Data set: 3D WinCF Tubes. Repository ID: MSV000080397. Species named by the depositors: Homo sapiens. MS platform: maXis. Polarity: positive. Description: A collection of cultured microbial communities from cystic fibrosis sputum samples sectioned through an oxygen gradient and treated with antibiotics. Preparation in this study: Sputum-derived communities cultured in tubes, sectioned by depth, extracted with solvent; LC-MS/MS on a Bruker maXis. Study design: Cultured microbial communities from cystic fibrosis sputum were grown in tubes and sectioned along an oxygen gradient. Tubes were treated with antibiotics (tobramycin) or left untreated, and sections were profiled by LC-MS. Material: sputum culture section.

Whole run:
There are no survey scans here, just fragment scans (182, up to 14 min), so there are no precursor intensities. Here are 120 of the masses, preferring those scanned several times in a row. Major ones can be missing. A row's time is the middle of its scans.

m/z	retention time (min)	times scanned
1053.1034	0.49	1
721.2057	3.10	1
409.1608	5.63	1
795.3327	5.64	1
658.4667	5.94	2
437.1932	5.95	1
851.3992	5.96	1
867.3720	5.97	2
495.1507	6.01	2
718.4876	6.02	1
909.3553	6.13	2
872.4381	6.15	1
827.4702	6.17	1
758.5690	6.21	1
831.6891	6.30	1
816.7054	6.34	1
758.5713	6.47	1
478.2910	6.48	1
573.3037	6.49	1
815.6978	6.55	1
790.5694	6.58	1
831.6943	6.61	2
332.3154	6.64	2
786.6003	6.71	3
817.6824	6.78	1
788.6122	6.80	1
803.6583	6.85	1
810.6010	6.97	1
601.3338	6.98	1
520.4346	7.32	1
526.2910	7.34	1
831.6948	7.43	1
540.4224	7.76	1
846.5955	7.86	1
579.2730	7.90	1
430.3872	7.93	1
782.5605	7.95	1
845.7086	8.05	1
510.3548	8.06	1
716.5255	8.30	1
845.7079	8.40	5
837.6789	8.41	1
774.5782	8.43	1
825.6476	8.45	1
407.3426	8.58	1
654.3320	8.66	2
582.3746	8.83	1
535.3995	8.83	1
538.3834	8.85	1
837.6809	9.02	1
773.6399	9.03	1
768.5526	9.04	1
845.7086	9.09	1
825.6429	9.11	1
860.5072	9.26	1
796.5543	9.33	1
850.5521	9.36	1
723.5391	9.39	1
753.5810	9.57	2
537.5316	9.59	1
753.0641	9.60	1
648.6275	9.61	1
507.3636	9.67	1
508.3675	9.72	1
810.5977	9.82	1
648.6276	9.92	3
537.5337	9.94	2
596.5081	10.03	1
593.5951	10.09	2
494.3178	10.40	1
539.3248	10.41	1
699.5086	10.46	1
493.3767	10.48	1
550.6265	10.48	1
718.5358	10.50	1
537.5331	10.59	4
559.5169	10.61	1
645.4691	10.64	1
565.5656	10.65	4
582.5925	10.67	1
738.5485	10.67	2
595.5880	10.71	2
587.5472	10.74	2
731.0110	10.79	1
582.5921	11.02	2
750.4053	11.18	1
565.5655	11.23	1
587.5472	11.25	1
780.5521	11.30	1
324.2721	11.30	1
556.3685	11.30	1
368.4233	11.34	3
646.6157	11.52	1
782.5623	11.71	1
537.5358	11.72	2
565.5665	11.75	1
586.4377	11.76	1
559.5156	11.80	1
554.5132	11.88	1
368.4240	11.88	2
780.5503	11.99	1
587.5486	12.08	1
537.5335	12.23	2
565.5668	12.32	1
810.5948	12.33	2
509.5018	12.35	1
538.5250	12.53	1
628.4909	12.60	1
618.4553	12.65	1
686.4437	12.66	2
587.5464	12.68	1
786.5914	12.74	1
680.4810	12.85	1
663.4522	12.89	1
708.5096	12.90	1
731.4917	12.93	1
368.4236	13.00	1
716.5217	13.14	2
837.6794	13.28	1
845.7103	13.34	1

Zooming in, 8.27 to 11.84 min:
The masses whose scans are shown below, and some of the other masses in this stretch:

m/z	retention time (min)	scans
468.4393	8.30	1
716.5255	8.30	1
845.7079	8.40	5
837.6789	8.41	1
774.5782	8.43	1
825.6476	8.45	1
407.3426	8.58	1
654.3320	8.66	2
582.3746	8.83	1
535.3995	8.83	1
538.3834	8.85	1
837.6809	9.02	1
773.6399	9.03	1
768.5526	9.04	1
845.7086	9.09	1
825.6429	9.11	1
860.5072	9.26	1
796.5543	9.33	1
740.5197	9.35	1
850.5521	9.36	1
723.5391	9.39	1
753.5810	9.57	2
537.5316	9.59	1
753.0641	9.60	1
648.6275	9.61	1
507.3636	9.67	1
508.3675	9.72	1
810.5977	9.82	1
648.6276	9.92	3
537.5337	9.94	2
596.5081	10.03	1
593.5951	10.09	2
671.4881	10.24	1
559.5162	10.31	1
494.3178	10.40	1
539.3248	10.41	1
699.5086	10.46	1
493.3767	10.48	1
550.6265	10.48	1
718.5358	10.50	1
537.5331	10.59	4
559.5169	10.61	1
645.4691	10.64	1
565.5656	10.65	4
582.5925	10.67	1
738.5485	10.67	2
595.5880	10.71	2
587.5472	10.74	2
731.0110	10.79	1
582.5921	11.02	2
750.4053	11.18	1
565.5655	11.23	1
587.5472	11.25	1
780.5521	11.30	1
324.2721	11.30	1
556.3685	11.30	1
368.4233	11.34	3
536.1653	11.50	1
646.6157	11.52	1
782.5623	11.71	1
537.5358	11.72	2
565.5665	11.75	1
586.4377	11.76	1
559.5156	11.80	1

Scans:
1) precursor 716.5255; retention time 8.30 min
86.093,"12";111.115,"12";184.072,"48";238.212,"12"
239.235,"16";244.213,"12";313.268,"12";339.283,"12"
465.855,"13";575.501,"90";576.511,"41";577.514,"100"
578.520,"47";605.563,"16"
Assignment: Ion formula probably C39H75NO8P+. Class: Glycerophospholipids.
Annotated peaks:
111.115: C8H15+
239.235: C16H31O+
575.501: C37H67O4+
576.511: C33H71NO4P+

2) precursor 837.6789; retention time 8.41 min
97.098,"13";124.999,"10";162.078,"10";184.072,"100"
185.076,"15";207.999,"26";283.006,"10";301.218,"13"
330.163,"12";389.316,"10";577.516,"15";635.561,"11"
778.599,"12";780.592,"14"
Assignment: A weak lead: SM 44:4;O2, C49H93N2O6P, [M+H]+. This scan alone may not settle the call.
Annotated peaks:
207.999: C5H7NO6P+

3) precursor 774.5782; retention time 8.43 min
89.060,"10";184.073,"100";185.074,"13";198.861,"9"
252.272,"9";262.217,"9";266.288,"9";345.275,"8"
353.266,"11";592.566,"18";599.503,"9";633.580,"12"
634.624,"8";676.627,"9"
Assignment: Small ions: 89.060 C4H9O2+.

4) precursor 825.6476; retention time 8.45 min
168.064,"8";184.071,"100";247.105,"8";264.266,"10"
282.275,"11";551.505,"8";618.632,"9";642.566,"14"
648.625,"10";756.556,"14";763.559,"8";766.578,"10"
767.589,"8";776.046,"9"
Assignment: Likely the lipid SM 42:4;O3 (C47H89N2O7P, [M+H]+).
Annotated peaks:
168.064: C8H10NO3+
264.266: C18H34N+
648.625: C42H82NO3+
766.578: C44H81NO7P+ loss of C3H9N
767.589: C45H84O7P+ loss of C2H6N2

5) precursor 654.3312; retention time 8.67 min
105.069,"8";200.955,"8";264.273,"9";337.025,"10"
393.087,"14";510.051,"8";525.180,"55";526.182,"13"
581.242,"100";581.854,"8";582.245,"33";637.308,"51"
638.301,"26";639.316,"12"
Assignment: Ion formula probably C33H54NO8P2+. This spectrum alone may not be enough to confirm it.
Annotated peaks:
105.069: C8H9+
393.087: C15H23O8P2+
525.180: C25H35O8P2+
581.242: C29H43O8P2+ loss of C4H11N
637.308: C33H51O8P2+ loss of NH3
638.301: C32H50NO8P2+ loss of CH4

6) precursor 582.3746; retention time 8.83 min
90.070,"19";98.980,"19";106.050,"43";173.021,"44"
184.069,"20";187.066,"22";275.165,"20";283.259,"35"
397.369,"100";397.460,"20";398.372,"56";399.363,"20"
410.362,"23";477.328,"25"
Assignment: A weak lead: LPS 22:0, C28H56NO9P, [M+H]+.
Annotated peaks:
106.050: C3H8NO3+
173.021: C3H10O6P+
275.165: C17H23O3+
397.369: C25H49O3+
410.362: C25H48NO3+

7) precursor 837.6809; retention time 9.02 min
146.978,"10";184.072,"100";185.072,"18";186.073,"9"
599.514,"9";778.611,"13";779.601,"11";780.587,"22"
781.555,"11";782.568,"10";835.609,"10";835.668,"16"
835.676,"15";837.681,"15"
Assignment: A weak lead: SM 44:4;O2, C49H93N2O6P, [M+H]+.
Annotated peaks:
778.611: C46H85NO6P+ loss of C3H9N
779.601: C45H84N2O6P+ loss of C4H10

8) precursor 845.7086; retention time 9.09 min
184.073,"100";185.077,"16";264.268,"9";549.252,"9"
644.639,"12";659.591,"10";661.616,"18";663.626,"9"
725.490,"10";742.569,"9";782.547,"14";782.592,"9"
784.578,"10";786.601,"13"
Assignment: Likely the lipid PC O-40:2 (C48H94NO7P, [M+NH4]+).
Annotated peaks:
264.268: C18H34N+

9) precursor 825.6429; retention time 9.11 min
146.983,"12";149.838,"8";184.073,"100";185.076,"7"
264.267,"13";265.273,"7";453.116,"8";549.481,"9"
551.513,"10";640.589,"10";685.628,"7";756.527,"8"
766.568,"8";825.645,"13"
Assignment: A weak lead: SM 42:4;O3, C47H89N2O7P, [M+H]+. This scan alone may not settle the call.
Annotated peaks:
146.983: C4H4O4P+
264.267: C18H34N+
766.568: C44H81NO7P+ loss of C3H9N
825.645: C47H90N2O7P+ (precursor)

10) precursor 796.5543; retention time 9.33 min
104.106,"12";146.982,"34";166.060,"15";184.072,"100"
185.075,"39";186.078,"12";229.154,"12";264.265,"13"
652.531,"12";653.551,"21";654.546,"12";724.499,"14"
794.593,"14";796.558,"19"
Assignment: A weak lead: PC 36:5;O, C44H78NO9P, [M+H]+. This scan alone may not settle the call.
Annotated peaks:
104.106: C5H14NO+
653.551: C43H73O4+
724.499: C44H71NO5P+

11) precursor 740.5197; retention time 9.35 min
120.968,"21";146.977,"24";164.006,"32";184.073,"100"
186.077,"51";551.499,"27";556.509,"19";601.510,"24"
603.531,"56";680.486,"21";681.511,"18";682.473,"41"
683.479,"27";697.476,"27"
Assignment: Ion formula probably C41H75NO8P+.
Annotated peaks:
120.968: C2H2O4P+
186.077: C8H12NO4+
551.499: C35H67O4+
556.509: C37H66NO2+
603.531: C39H71O4+
682.473: C38H69NO7P+ loss of C3H6O
697.476: C39H70O8P+ loss of C2H5N

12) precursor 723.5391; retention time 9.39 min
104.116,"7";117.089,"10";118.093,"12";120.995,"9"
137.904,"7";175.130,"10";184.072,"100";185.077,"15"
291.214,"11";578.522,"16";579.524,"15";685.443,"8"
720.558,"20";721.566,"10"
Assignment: Ion formula probably C41H76N2O6P+. This scan alone may not settle the call.

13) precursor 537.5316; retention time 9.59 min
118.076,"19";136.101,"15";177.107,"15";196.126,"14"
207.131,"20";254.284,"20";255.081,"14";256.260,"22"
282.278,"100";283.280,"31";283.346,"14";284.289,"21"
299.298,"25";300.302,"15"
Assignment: Ion formula probably C34H69N2O2+. This spectrum alone may not be enough to confirm it. Much of the strong signal is not assigned to this ion.

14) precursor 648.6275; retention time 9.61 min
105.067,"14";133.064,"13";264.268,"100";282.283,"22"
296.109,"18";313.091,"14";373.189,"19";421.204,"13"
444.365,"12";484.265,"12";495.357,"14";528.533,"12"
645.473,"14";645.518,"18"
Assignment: Ion formula probably C42H82NO3+.

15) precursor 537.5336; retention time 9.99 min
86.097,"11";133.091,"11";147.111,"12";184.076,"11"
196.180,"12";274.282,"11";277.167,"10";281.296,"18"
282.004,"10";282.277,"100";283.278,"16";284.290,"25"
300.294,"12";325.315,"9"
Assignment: Ion formula probably C34H69N2O2+. This scan alone may not settle the call.

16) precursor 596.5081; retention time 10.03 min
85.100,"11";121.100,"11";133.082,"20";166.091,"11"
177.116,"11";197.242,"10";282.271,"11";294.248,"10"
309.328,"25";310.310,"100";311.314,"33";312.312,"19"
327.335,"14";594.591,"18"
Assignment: Small ions: 85.100 C6H13+.

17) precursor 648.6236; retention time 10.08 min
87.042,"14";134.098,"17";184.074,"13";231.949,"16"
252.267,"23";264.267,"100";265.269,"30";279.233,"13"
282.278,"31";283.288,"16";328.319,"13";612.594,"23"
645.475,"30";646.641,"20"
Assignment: A weak lead: Cer 42:2;O2, C42H81NO3, [M+H]+.

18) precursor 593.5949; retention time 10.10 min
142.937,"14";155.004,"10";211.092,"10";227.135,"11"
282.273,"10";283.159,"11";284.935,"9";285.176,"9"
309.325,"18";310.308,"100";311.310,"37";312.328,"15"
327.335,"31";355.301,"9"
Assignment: Ion formula probably C38H77N2O2+.
Possible structures for C38H76N2O2 [M+H]+ (probability):
CCCCCCCCCCCCCCCCCC(=O)NCCNC(=O)CCCCCCCCCCCCCCCCC 38%
CC(C)CCCCCCCCCCCCCCC(=O)NCCNC(=O)CCCCCCCCCCCCCCC(C)C 4%
something else 58%
Annotated peaks:
309.325: C20H41N2+
310.308: C20H40NO+
327.335: C20H43N2O+

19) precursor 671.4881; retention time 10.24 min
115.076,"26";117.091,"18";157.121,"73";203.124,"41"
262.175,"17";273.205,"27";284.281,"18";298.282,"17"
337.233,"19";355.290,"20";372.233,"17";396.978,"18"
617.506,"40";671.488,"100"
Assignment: Small ions: 115.076 C6H11O2+.

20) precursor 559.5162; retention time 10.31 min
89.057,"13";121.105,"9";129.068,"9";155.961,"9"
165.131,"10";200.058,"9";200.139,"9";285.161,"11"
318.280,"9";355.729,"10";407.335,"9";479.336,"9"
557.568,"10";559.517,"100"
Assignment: Composition C34H68N2NaO2+; not identified further. Another ion of the same compound would help confirm this.

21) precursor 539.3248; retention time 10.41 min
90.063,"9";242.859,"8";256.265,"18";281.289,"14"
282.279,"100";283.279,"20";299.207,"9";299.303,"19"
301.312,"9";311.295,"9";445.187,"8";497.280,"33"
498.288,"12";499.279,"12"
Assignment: Ion formula probably C31H49NaO4P+. Another ion of the same compound would help confirm this. Much of the strong signal is not assigned to this ion.

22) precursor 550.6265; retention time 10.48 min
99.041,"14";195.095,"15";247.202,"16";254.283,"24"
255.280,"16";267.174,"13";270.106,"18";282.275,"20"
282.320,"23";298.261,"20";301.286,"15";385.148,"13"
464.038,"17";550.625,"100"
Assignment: Ion formula probably C38H80N+. This scan alone may not settle the call. Much of the strong signal is not assigned to this ion.

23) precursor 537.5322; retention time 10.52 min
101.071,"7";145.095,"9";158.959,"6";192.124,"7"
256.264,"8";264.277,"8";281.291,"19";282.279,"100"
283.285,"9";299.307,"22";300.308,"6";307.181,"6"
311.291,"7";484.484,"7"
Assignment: Likely formula C34H68N2O2 ([M+H]+, ion C34H69N2O2+). This scan alone may not settle the call.
Possible structures for C34H68N2O2 [M+H]+ (probability):
N-[2-(hexadecanoylamino)ethyl]hexadecanamide, CCCCCCCCCCCCCCCC(=O)NCCNC(=O)CCCCCCCCCCCCCCC 24%
2-hexyl-N-[2-(2-hexyldecanoylamino)ethyl]decanamide, CCCCCCCCC(CCCCCC)C(=O)NCCNC(=O)C(CCCCCC)CCCCCCCC 3%
something else 73%
Annotated peaks:
101.071: C4H9N2O+
256.264: C16H34NO+
282.279: C18H36NO+
311.291: C20H39O2+
484.484: C34H62N+ loss of 2 H2O + NH3

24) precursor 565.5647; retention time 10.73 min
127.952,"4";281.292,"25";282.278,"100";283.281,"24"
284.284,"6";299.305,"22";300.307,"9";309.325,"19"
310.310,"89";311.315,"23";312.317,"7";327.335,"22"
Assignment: Likely N-[2-(hexadecanoylamino)ethyl]octadecanamide, CCCCCCCCCCCCCCCCCC(=O)NCCNC(=O)CCCCCCCCCCCCCCC or a close isomer (C36H72N2O2, [M+H]+).
Annotated peaks:
281.292: C18H37N2+
282.278: C18H36NO+
299.305: C18H39N2O+
309.325: C20H41N2+
310.310: C20H40NO+
327.335: C20H43N2O+

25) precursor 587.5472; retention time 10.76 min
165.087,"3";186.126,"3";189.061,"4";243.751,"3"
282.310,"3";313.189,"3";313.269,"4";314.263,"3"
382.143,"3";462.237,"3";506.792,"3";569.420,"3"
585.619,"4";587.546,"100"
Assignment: Composition C36H72N2NaO2+; not identified further. Another ion of the same compound would help confirm this.

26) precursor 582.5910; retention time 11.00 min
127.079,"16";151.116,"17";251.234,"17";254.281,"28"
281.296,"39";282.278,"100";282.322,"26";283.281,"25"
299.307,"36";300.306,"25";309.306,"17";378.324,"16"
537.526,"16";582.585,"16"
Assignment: Composition C36H76N3O2+; not identified further. Another ion of the same compound would help confirm this. Much of the strong signal is not assigned to this ion.

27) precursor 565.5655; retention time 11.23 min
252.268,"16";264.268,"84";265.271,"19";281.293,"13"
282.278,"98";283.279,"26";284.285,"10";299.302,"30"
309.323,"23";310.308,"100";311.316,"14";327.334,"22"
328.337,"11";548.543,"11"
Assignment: Tentatively N-[2-(hexadecanoylamino)ethyl]octadecanamide, CCCCCCCCCCCCCCCCCC(=O)NCCNC(=O)CCCCCCCCCCCCCCC or a related isomer (C36H72N2O2, [M+H]+).
Annotated peaks:
252.268: C17H34N+
264.268: C18H34N+
281.293: C18H37N2+
282.278: C18H36NO+
309.323: C20H41N2+
310.308: C20H40NO+
327.334: C20H43N2O+

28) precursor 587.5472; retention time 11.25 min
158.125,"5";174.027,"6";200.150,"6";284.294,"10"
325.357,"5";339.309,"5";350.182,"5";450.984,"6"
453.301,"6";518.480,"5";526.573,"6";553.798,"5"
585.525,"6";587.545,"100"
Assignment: Comes out with scan 27, and together they fit one molecule, C36H72N2O2, as [M+H]+ there and [M+Na]+ here. So this ion is probably C36H72N2NaO2+.

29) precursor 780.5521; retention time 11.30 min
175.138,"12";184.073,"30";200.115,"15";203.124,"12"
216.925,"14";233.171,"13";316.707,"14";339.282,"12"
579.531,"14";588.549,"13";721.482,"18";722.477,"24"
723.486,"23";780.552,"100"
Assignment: Ion formula probably C44H79NO8P+.

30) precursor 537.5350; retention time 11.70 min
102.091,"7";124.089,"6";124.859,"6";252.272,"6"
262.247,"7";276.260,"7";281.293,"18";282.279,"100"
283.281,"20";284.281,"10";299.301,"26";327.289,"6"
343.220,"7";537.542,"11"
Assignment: Likely formula C34H68N2O2 ([M+H]+, ion C34H69N2O2+). Class: Fatty Acyls.
Possible structures for C34H68N2O2 [M+H]+ (probability):
N-[2-(hexadecanoylamino)ethyl]hexadecanamide, CCCCCCCCCCCCCCCC(=O)NCCNC(=O)CCCCCCCCCCCCCCC 38%
2-hexyl-N-[2-(2-hexyldecanoylamino)ethyl]decanamide, CCCCCCCCC(CCCCCC)C(=O)NCCNC(=O)C(CCCCCC)CCCCCCCC 4%
something else 58%
Annotated peaks:
102.091: C5H12NO+
281.293: C18H37N2+
282.279: C18H36NO+

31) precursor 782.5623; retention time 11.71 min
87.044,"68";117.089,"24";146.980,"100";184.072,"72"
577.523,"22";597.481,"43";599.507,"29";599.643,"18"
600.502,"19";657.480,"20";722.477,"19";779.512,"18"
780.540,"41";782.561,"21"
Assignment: Ion formula probably C44H81NO8P+. This scan alone may not settle the call.

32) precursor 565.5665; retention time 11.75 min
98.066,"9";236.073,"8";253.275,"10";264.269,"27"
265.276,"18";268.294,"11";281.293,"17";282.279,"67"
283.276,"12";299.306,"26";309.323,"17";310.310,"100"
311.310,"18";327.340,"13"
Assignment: Ion formula probably C36H73N2O2+.
Possible structures for C36H72N2O2 [M+H]+ (probability):
N-[2-(hexadecanoylamino)ethyl]octadecanamide, CCCCCCCCCCCCCCCCCC(=O)NCCNC(=O)CCCCCCCCCCCCCCC 34%
N-[4-(hexadecanoylamino)butyl]hexadecanamide, CCCCCCCCCCCCCCCC(=O)NCCCCNC(=O)CCCCCCCCCCCCCCC 6%
something else 60%
Annotated peaks:
264.269: C18H34N+
281.293: C18H37N2+
282.279: C18H36NO+
299.306: C18H39N2O+
309.323: C20H41N2+
310.310: C20H40NO+

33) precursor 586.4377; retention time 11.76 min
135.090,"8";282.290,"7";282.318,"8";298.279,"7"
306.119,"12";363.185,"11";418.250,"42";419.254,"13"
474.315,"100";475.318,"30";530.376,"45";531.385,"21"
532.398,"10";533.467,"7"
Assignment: Ion formula probably C38H56N3O2+. This scan alone may not settle the call.

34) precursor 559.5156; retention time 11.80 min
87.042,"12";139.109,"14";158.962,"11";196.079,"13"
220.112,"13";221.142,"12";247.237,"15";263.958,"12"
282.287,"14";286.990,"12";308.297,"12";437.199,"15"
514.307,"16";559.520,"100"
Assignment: Ion formula probably C34H68N2NaO2+. Another ion of the same compound would help confirm this.

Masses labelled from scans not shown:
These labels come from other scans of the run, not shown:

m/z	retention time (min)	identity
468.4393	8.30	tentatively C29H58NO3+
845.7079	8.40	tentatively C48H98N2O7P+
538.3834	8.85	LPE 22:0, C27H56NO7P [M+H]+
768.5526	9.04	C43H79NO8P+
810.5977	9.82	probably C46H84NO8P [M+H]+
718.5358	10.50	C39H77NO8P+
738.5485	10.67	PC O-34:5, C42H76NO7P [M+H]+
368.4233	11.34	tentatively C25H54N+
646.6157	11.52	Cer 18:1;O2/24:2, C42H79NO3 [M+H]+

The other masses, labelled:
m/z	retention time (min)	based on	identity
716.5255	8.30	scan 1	tentatively C39H75NO8P+
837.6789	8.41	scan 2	tentatively SM 44:4;O2, C49H93N2O6P [M+H]+
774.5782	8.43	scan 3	unknown
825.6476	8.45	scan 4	likely SM 42:4;O3, C47H89N2O7P [M+H]+
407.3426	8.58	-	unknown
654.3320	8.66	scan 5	tentatively C33H54NO8P2+
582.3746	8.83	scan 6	tentatively LPS 22:0, C28H56NO9P [M+H]+
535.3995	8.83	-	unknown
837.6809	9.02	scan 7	tentatively SM 44:4;O2, C49H93N2O6P [M+H]+
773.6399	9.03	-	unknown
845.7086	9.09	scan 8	likely PC O-40:2, C48H94NO7P [M+NH4]+
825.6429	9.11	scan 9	tentatively SM 42:4;O3, C47H89N2O7P [M+H]+
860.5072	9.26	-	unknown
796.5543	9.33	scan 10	tentatively PC 36:5;O, C44H78NO9P [M+H]+
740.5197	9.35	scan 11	tentatively C41H75NO8P+
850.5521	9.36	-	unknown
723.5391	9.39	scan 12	tentatively C41H76N2O6P+
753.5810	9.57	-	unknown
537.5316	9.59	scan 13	tentatively C34H69N2O2+ (the spectrum may be mixed)
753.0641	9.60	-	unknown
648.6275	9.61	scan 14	tentatively C42H82NO3+
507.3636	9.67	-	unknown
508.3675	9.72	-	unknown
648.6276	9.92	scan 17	tentatively Cer 42:2;O2, C42H81NO3 [M+H]+
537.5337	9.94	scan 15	tentatively C34H69N2O2+
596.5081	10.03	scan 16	unknown
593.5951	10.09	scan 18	tentatively C38H77N2O2+
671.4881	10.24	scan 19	unknown
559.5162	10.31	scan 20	probably C34H68N2NaO2+
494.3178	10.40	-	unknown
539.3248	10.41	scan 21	tentatively C31H49NaO4P+ (the spectrum may be mixed)
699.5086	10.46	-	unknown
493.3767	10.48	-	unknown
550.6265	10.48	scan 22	tentatively C38H80N+ (the spectrum may be mixed)
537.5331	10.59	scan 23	probably C34H68N2O2 [M+H]+
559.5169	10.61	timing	probably [M+Na]+ of the molecule that gives 537.5331 (C34H68N2O2)
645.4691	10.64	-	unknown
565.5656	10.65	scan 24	likely N-[2-(hexadecanoylamino)ethyl]octadecanamide or an isomer, C36H72N2O2 [M+H]+, usually a lab contaminant
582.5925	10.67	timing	probably [M+NH4]+ of the molecule that gives 565.5656 (likely N-[2-(hexadecanoylamino)ethyl]octadecanamide or an isomer), usually a lab contaminant
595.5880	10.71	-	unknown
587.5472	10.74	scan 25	probably C36H72N2NaO2+
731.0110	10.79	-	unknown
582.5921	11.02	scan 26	probably C36H76N3O2+ (the spectrum may be mixed)
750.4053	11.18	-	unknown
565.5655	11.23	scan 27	tentatively N-[2-(hexadecanoylamino)ethyl]octadecanamide or an isomer, C36H72N2O2 [M+H]+, usually a lab contaminant
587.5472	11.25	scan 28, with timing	probably [M+Na]+ of the molecule that gives 565.5655 (tentatively N-[2-(hexadecanoylamino)ethyl]octadecanamide or an isomer), usually a lab contaminant
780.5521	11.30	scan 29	tentatively C44H79NO8P+
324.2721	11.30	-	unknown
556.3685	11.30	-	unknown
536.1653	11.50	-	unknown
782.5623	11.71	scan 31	tentatively C44H81NO8P+
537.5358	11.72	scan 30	probably C34H68N2O2 [M+H]+
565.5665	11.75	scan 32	tentatively C36H73N2O2+
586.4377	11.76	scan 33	tentatively C38H56N3O2+
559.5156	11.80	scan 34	tentatively C34H68N2NaO2+

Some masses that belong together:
- At 10.59 min, 2 masses probably come from one molecule, C34H68N2O2: 537.5331 [M+H]+ and 559.5169 [M+Na]+.
- At 10.65 min, 2 masses probably come from one molecule, likely N-[2-(hexadecanoylamino)ethyl]octadecanamide or an isomer (C36H72N2O2), usually a lab contaminant: 565.5656 [M+H]+ and 582.5925 [M+NH4]+.
- At 11.23 min, 2 masses probably come from one molecule, tentatively N-[2-(hexadecanoylamino)ethyl]octadecanamide or an isomer (C36H72N2O2), usually a lab contaminant: 565.5655 [M+H]+ and 587.5472 [M+Na]+.